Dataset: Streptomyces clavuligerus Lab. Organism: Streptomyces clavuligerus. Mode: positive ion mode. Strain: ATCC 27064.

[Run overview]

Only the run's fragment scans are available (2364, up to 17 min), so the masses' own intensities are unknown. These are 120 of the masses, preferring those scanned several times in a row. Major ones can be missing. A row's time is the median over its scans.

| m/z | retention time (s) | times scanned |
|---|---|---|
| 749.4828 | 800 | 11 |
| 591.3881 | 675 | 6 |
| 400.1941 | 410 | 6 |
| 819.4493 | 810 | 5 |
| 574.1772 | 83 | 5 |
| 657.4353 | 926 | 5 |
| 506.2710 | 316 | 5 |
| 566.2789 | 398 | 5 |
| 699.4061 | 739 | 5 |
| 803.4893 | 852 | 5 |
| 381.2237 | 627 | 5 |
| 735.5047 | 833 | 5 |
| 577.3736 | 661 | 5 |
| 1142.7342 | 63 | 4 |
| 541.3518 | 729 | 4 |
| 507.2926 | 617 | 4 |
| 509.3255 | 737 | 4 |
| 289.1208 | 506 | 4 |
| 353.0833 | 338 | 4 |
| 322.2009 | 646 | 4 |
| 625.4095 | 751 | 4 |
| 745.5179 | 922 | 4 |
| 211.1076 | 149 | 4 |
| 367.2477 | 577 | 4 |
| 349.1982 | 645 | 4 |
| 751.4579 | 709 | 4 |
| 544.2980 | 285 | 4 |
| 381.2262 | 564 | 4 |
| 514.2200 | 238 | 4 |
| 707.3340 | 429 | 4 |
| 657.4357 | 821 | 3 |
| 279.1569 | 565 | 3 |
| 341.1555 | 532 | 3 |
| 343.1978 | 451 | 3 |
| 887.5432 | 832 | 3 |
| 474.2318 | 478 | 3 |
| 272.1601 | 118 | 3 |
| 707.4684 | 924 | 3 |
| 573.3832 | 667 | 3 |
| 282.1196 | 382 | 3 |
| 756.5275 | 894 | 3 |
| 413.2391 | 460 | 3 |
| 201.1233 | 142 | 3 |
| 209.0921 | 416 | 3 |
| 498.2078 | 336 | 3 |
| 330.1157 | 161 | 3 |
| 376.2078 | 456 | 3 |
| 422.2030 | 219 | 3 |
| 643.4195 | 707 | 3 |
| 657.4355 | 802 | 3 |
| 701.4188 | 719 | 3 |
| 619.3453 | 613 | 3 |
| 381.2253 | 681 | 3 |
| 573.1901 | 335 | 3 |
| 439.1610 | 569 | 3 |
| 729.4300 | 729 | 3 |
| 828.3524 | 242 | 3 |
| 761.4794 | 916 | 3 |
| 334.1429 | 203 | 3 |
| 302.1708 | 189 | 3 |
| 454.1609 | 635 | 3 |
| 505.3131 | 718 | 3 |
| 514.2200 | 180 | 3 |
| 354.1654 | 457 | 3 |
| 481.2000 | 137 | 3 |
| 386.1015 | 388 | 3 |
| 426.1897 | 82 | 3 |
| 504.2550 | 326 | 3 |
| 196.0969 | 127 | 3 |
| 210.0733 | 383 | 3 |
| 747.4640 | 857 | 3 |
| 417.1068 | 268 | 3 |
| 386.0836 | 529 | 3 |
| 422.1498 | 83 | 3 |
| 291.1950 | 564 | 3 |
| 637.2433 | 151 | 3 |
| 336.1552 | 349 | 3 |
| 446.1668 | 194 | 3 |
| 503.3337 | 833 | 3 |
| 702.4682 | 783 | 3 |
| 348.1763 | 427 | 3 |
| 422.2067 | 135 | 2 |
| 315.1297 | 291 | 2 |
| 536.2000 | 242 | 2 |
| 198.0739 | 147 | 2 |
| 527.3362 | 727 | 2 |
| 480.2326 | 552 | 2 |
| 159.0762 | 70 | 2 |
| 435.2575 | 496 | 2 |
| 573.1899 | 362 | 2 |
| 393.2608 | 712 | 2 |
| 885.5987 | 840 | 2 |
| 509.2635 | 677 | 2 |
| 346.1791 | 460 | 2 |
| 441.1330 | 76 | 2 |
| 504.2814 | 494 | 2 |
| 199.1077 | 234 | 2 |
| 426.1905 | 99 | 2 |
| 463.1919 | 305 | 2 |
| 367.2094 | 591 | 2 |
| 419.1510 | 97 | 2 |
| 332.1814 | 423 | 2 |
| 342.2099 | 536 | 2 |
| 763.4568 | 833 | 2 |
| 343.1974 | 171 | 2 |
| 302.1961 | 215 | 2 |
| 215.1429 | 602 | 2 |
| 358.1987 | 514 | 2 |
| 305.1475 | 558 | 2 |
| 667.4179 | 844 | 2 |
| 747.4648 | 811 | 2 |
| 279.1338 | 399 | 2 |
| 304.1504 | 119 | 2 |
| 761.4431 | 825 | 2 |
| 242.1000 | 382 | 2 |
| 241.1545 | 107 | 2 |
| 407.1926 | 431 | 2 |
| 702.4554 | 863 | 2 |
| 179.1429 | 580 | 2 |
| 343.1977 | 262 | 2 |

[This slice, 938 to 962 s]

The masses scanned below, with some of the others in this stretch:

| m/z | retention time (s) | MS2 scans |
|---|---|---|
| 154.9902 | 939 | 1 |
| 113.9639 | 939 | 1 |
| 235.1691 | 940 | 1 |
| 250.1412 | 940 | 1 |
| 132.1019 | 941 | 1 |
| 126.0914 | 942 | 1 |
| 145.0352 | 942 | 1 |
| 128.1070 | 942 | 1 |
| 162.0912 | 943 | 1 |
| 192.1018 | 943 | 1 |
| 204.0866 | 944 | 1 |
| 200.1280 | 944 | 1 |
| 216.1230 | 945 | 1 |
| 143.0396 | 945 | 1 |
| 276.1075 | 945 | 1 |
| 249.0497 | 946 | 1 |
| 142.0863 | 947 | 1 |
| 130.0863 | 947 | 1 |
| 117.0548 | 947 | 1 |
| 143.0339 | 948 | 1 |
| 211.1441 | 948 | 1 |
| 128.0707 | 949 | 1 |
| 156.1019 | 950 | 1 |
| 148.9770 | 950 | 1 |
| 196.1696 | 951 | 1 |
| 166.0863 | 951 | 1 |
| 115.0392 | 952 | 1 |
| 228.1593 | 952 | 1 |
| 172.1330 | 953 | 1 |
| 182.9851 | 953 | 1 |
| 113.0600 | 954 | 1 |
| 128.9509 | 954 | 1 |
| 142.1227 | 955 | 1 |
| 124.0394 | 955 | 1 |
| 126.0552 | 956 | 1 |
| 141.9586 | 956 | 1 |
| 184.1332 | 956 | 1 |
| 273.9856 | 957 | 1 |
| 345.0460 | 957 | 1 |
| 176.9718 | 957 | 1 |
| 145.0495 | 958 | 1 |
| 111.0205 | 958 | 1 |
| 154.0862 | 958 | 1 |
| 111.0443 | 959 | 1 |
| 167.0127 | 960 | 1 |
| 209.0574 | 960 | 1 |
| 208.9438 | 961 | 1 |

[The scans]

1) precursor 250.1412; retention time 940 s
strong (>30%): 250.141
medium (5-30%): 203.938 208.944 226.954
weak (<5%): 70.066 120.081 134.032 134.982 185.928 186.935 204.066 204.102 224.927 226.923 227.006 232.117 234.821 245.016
Likely inorganic or metal-containing ion. (p = 0.80)

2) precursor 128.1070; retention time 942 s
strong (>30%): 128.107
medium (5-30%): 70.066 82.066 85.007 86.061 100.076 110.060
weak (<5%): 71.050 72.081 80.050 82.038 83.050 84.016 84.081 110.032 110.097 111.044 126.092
The ion is C7H14NO+. (p = 0.95).
Peaks: 70.066: C4H8N+ | 71.050: C4H7O+ | 72.081: C4H10N+ | 80.050: C5H6N+ | 82.066: C5H8N+ | 83.050: C5H7O+ | 84.081: C5H10N+ | 86.061: C4H8NO+ | 100.076: C5H10NO+ | 110.097: C7H12N+ | 128.107: C7H14NO+ (precursor)

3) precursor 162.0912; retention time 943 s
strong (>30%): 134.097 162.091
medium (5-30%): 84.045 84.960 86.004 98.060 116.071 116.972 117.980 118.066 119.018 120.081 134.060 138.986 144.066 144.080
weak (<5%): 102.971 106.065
The ion is C10H12NO+. (p = 0.97).
Peaks: 84.045: C4H6NO+ | 98.060: C5H8NO+ | 106.065: C7H8N+ | 118.066: C8H8N+ | 120.081: C8H10N+ | 134.060: C8H8NO+ | 134.097: C9H12N+ | 144.080: C10H10N+ | 162.091: C10H12NO+ (precursor)

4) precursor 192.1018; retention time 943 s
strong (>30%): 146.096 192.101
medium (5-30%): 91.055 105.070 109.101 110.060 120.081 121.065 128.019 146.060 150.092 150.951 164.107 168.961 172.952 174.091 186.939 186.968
The ion is C11H14NO2+. (p = 0.99).
Peaks: 91.055: C7H7+ | 105.070: C8H9+ | 109.101: C8H13+ | 110.060: C6H8NO+ | 120.081: C8H10N+ | 121.065: C8H9O+ | 146.060: C9H8NO+ | 146.096: C10H12N+ | 150.092: C9H12NO+ | 164.107: C10H14NO+ | 174.091: C11H12NO+ | 192.101: C11H14NO2+ (precursor)

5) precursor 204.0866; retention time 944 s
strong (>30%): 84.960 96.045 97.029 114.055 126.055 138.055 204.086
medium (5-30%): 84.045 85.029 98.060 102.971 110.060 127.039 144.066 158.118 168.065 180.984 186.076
The ion is C8H14NO5+. (p = 1.00). Class: Organooxygen compounds.
Peaks: 84.045: C4H6NO+ | 85.029: C4H5O2+ | 96.045: C5H6NO+ | 97.029: C5H5O2+ | 98.060: C5H8NO+ | 110.060: C6H8NO+ | 114.055: C5H8NO2+ | 126.055: C6H8NO2+ | 127.039: C6H7O3+ | 138.055: C7H8NO2+ | 144.066: C6H10NO3+ | 168.065: C8H10NO3+ | 186.076: C8H12NO4+ | 204.086: C8H14NO5+ (precursor)

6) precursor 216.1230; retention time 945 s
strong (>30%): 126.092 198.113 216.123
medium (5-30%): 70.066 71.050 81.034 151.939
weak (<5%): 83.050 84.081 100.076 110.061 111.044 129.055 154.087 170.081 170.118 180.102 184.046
The ion is C10H18NO4+. (p = 1.00).
Peaks: 70.066: C4H8N+ | 71.050: C4H7O+ | 81.034: C5H5O+ | 84.081: C5H10N+ | 100.076: C5H10NO+ | 126.092: C7H12NO+ | 129.055: C6H9O3+ | 170.081: C8H12NO3+ | 170.118: C9H16NO2+ | 180.102: C10H14NO2+ | 198.113: C10H16NO3+ | 216.123: C10H18NO4+ (precursor)

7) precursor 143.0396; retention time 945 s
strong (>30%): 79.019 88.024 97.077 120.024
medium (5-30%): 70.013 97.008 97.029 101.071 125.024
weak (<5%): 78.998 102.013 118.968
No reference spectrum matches. No confident formula.

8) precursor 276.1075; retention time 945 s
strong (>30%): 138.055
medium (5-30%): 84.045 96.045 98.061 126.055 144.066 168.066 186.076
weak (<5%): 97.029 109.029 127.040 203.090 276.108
The ion is C11H18NO7+. (p = 1.00). Class: Organooxygen compounds.
Peaks: 84.045: C4H6NO+ | 96.045: C5H6NO+ | 98.061: C5H8NO+ | 126.055: C6H8NO2+ | 138.055: C7H8NO2+ | 144.066: C6H10NO3+ | 168.066: C8H10NO3+ | 186.076: C8H12NO4+ | 276.108: C11H18NO7+ (precursor)

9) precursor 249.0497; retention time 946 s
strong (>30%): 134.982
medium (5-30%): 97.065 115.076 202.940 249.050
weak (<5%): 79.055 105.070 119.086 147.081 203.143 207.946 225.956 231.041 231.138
Ion formula probably C7H15NaO6P+. (p = 0.59).
Peaks: 97.065: C6H9O+ | 115.076: C6H11O2+ | 134.982: CH5NaO4P+ | 249.050: C7H15NaO6P+ (precursor)

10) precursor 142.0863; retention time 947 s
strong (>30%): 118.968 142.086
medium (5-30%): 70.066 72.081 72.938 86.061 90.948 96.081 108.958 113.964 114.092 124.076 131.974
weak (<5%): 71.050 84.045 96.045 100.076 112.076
Ion formula probably C7H12NO2+.

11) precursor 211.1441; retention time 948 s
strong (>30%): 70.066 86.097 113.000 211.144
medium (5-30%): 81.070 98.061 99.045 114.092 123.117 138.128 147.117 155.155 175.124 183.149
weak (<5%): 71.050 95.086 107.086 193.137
[M+H]+ of C11H18N2O2; probably Cyclo(proline-leucine), CC(C)CC1NC(=O)C2CCCN2C1=O or a near isomer. (p = 0.78). Class: Carboxylic acids and derivatives.
Peaks: 70.066: C4H8N+ | 71.050: C4H7O+ | 81.070: C6H9+ | 86.097: C5H12N+ | 95.086: C7H11+ | 98.061: C5H8NO+ | 99.045: C5H7O2+ | 107.086: C8H11+ | 114.092: C6H12NO+ | 123.117: C9H15+ | 138.128: C9H16N+ | 155.155: C9H19N2+ | 175.124: C11H15N2+ | 183.149: C10H19N2O+ | 211.144: C11H19N2O2+ (precursor)

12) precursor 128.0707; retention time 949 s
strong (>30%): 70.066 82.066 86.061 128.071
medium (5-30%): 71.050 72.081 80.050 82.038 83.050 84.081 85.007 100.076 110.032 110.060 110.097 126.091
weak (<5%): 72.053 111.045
The ion is C6H10NO2+. (p = 0.99).
Peaks: 70.066: C4H8N+ | 71.050: C4H7O+ | 72.081: C4H10N+ | 80.050: C5H6N+ | 82.066: C5H8N+ | 83.050: C5H7O+ | 84.081: C5H10N+ | 86.061: C4H8NO+ | 100.076: C5H10NO+ | 110.060: C6H8NO+ | 111.045: C6H7O2+ | 128.071: C6H10NO2+ (precursor)

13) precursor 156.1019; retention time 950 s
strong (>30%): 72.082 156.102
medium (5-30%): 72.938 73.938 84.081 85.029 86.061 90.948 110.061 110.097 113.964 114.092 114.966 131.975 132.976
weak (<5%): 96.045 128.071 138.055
The ion is C8H14NO2+. (p = 0.98).
Peaks: 72.082: C4H10N+ | 84.081: C5H10N+ | 85.029: C4H5O2+ | 86.061: C4H8NO+ | 96.045: C5H6NO+ | 110.061: C6H8NO+ | 110.097: C7H12N+ | 114.092: C6H12NO+ | 128.071: C6H10NO2+ | 156.102: C8H14NO2+ (precursor)

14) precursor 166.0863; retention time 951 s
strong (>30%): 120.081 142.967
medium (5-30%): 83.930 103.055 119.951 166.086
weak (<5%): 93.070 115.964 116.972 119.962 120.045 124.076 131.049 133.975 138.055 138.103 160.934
Likely formula C9H11NO2 ([M+H]+, ion C9H12NO2+). (p = 0.96). Class: Carboxylic acids and derivatives.
Possible structures for C9H11NO2 [M+H]+ (probability): Phenylalanine, NC(Cc1ccccc1)C(=O)O: 43% | something else: 57%
Peaks: 103.055: C8H7+ | 120.045: C7H6NO+ | 120.081: C8H10N+ | 166.086: C9H12NO2+ (precursor)

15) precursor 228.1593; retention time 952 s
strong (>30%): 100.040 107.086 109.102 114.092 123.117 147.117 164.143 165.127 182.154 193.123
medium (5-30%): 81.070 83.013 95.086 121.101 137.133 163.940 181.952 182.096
The ion is C12H22NO3+. (p = 1.00).
Peaks: 81.070: C6H9+ | 83.013: C4H3O2+ | 95.086: C7H11+ | 100.040: C4H6NO2+ | 107.086: C8H11+ | 109.102: C8H13+ | 114.092: C6H12NO+ | 121.101: C9H13+ | 123.117: C9H15+ | 137.133: C10H17+ | 147.117: C11H15+ | 164.143: C11H18N+ | 165.127: C11H17O+ | 182.154: C11H20NO+ | 193.123: C12H17O2+

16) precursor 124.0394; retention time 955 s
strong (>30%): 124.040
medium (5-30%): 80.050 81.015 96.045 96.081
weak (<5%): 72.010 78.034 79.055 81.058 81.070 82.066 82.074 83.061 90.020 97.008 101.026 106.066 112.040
Likely formula C6H5NO2 ([M+H]+, ion C6H6NO2+). (p = 0.78). Class: Pyridines and derivatives.
Possible structures for C6H5NO2 [M+H]+ (probability): nicotinic acid, O=C(O)c1cccnc1: 35% | Isonicotinic acid, O=C(O)c1ccncc1: 6% | something else: 59%
Peaks: 78.034: C5H4N+ | 80.050: C5H6N+ | 96.045: C5H6NO+ | 124.040: C6H6NO2+ (precursor)

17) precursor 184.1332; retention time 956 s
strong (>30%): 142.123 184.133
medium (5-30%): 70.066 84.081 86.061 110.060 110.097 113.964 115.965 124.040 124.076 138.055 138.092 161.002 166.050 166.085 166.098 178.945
Likely formula C10H17NO2 ([M+H]+, ion C10H18NO2+). (p = 0.75).
Peaks: 70.066: C4H8N+ | 84.081: C5H10N+ | 86.061: C4H8NO+ | 110.060: C6H8NO+ | 110.097: C7H12N+ | 124.076: C7H10NO+ | 138.092: C8H12NO+ | 142.123: C8H16NO+ | 184.133: C10H18NO2+ (precursor)

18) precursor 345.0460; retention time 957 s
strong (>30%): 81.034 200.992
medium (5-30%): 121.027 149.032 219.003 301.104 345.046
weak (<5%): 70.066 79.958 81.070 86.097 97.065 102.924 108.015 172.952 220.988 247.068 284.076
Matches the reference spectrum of Thymidine 5'-monophosphate. Formula C10H15N2O8P, ion [M+Na]+, structure Cc1cn(C2CC(O)C(COP(=O)(O)O)O2)c(=O)[nH]c1=O. A positional isomer or stereoisomer could give the same spectrum. (Pyrimidine nucleotides).
Peaks: 81.034: C5H5O+ | 121.027: C5H6NaO2+ | 149.032: C5H6N2NaO2+ | 200.992: C5H7NaO5P+ | 345.046: C10H15N2NaO8P+ (precursor)

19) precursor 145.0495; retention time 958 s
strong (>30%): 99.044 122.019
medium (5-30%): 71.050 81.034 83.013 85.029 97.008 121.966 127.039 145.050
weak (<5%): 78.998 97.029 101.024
The ion is C6H9O4+. (p = 1.00).
Peaks: 71.050: C4H7O+ | 81.034: C5H5O+ | 83.013: C4H3O2+ | 85.029: C4H5O2+ | 99.044: C5H7O2+ | 127.039: C6H7O3+ | 145.050: C6H9O4+ (precursor)

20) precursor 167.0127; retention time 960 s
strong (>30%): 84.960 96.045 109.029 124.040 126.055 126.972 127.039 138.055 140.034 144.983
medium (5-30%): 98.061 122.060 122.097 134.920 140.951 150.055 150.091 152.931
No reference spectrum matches. No confident formula.

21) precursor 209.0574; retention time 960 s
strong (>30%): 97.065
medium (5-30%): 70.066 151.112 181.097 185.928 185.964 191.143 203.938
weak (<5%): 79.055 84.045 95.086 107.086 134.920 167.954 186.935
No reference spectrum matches. Ranked ion formulas (unconfirmed): C7H14O5P+ 0.10. Fragments with one fitting formula: 97.065 C6H9O+.

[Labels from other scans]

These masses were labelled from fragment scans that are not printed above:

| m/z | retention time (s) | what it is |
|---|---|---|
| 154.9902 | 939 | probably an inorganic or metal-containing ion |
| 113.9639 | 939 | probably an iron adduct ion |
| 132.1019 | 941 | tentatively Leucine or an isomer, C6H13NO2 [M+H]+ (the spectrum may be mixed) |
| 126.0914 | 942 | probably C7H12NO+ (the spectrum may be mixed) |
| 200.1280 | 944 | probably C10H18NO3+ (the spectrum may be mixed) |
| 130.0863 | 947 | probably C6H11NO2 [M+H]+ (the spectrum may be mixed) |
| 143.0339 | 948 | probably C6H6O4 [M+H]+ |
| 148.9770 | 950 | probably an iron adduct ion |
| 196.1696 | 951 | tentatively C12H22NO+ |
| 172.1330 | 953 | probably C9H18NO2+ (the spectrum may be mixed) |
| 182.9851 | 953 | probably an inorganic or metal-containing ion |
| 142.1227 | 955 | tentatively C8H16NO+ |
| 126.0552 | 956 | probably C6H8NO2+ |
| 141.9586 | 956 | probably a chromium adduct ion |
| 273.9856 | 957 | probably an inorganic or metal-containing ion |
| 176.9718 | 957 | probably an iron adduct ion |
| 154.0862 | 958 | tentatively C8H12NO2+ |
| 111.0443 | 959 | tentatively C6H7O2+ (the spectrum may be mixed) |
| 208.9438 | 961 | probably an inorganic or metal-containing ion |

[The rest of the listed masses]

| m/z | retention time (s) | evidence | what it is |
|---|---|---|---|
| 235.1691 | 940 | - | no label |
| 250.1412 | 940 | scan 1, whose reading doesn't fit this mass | no label |
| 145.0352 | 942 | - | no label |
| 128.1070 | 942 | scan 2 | C7H14NO+ |
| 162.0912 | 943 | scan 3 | C10H12NO+ |
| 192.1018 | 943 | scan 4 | C11H14NO2+ |
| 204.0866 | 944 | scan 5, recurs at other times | C8H14NO5+ (perhaps background, or a peak's tail) |
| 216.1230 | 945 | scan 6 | C10H18NO4+ |
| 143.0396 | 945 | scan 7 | no label |
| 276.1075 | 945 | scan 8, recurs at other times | C11H18NO7+ (perhaps background, or a peak's tail) |
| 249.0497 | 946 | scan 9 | tentatively C7H15NaO6P+ |
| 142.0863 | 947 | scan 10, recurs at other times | tentatively C7H12NO2+ (perhaps background, or a peak's tail) |
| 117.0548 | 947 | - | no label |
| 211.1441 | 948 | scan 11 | likely Cyclo(proline-leucine) or an isomer, C11H18N2O2 [M+H]+ |
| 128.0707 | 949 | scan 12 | C6H10NO2+ |
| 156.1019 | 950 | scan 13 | C8H14NO2+ |
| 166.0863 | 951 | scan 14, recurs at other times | probably C9H11NO2 [M+H]+ (perhaps background, or a peak's tail) |
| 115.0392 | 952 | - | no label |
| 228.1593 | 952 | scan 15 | C12H22NO3+ |
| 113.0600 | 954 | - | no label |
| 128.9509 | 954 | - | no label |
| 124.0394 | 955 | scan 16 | probably C6H5NO2 [M+H]+ |
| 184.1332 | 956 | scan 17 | probably C10H17NO2 [M+H]+ |
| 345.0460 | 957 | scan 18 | putatively Thymidine 5'-monophosphate, C10H15N2O8P [M+Na]+ |
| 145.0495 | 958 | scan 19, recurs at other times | C6H9O4+ (perhaps background, or a peak's tail) |
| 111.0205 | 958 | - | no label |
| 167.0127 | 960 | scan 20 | no label |
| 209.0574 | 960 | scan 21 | no label |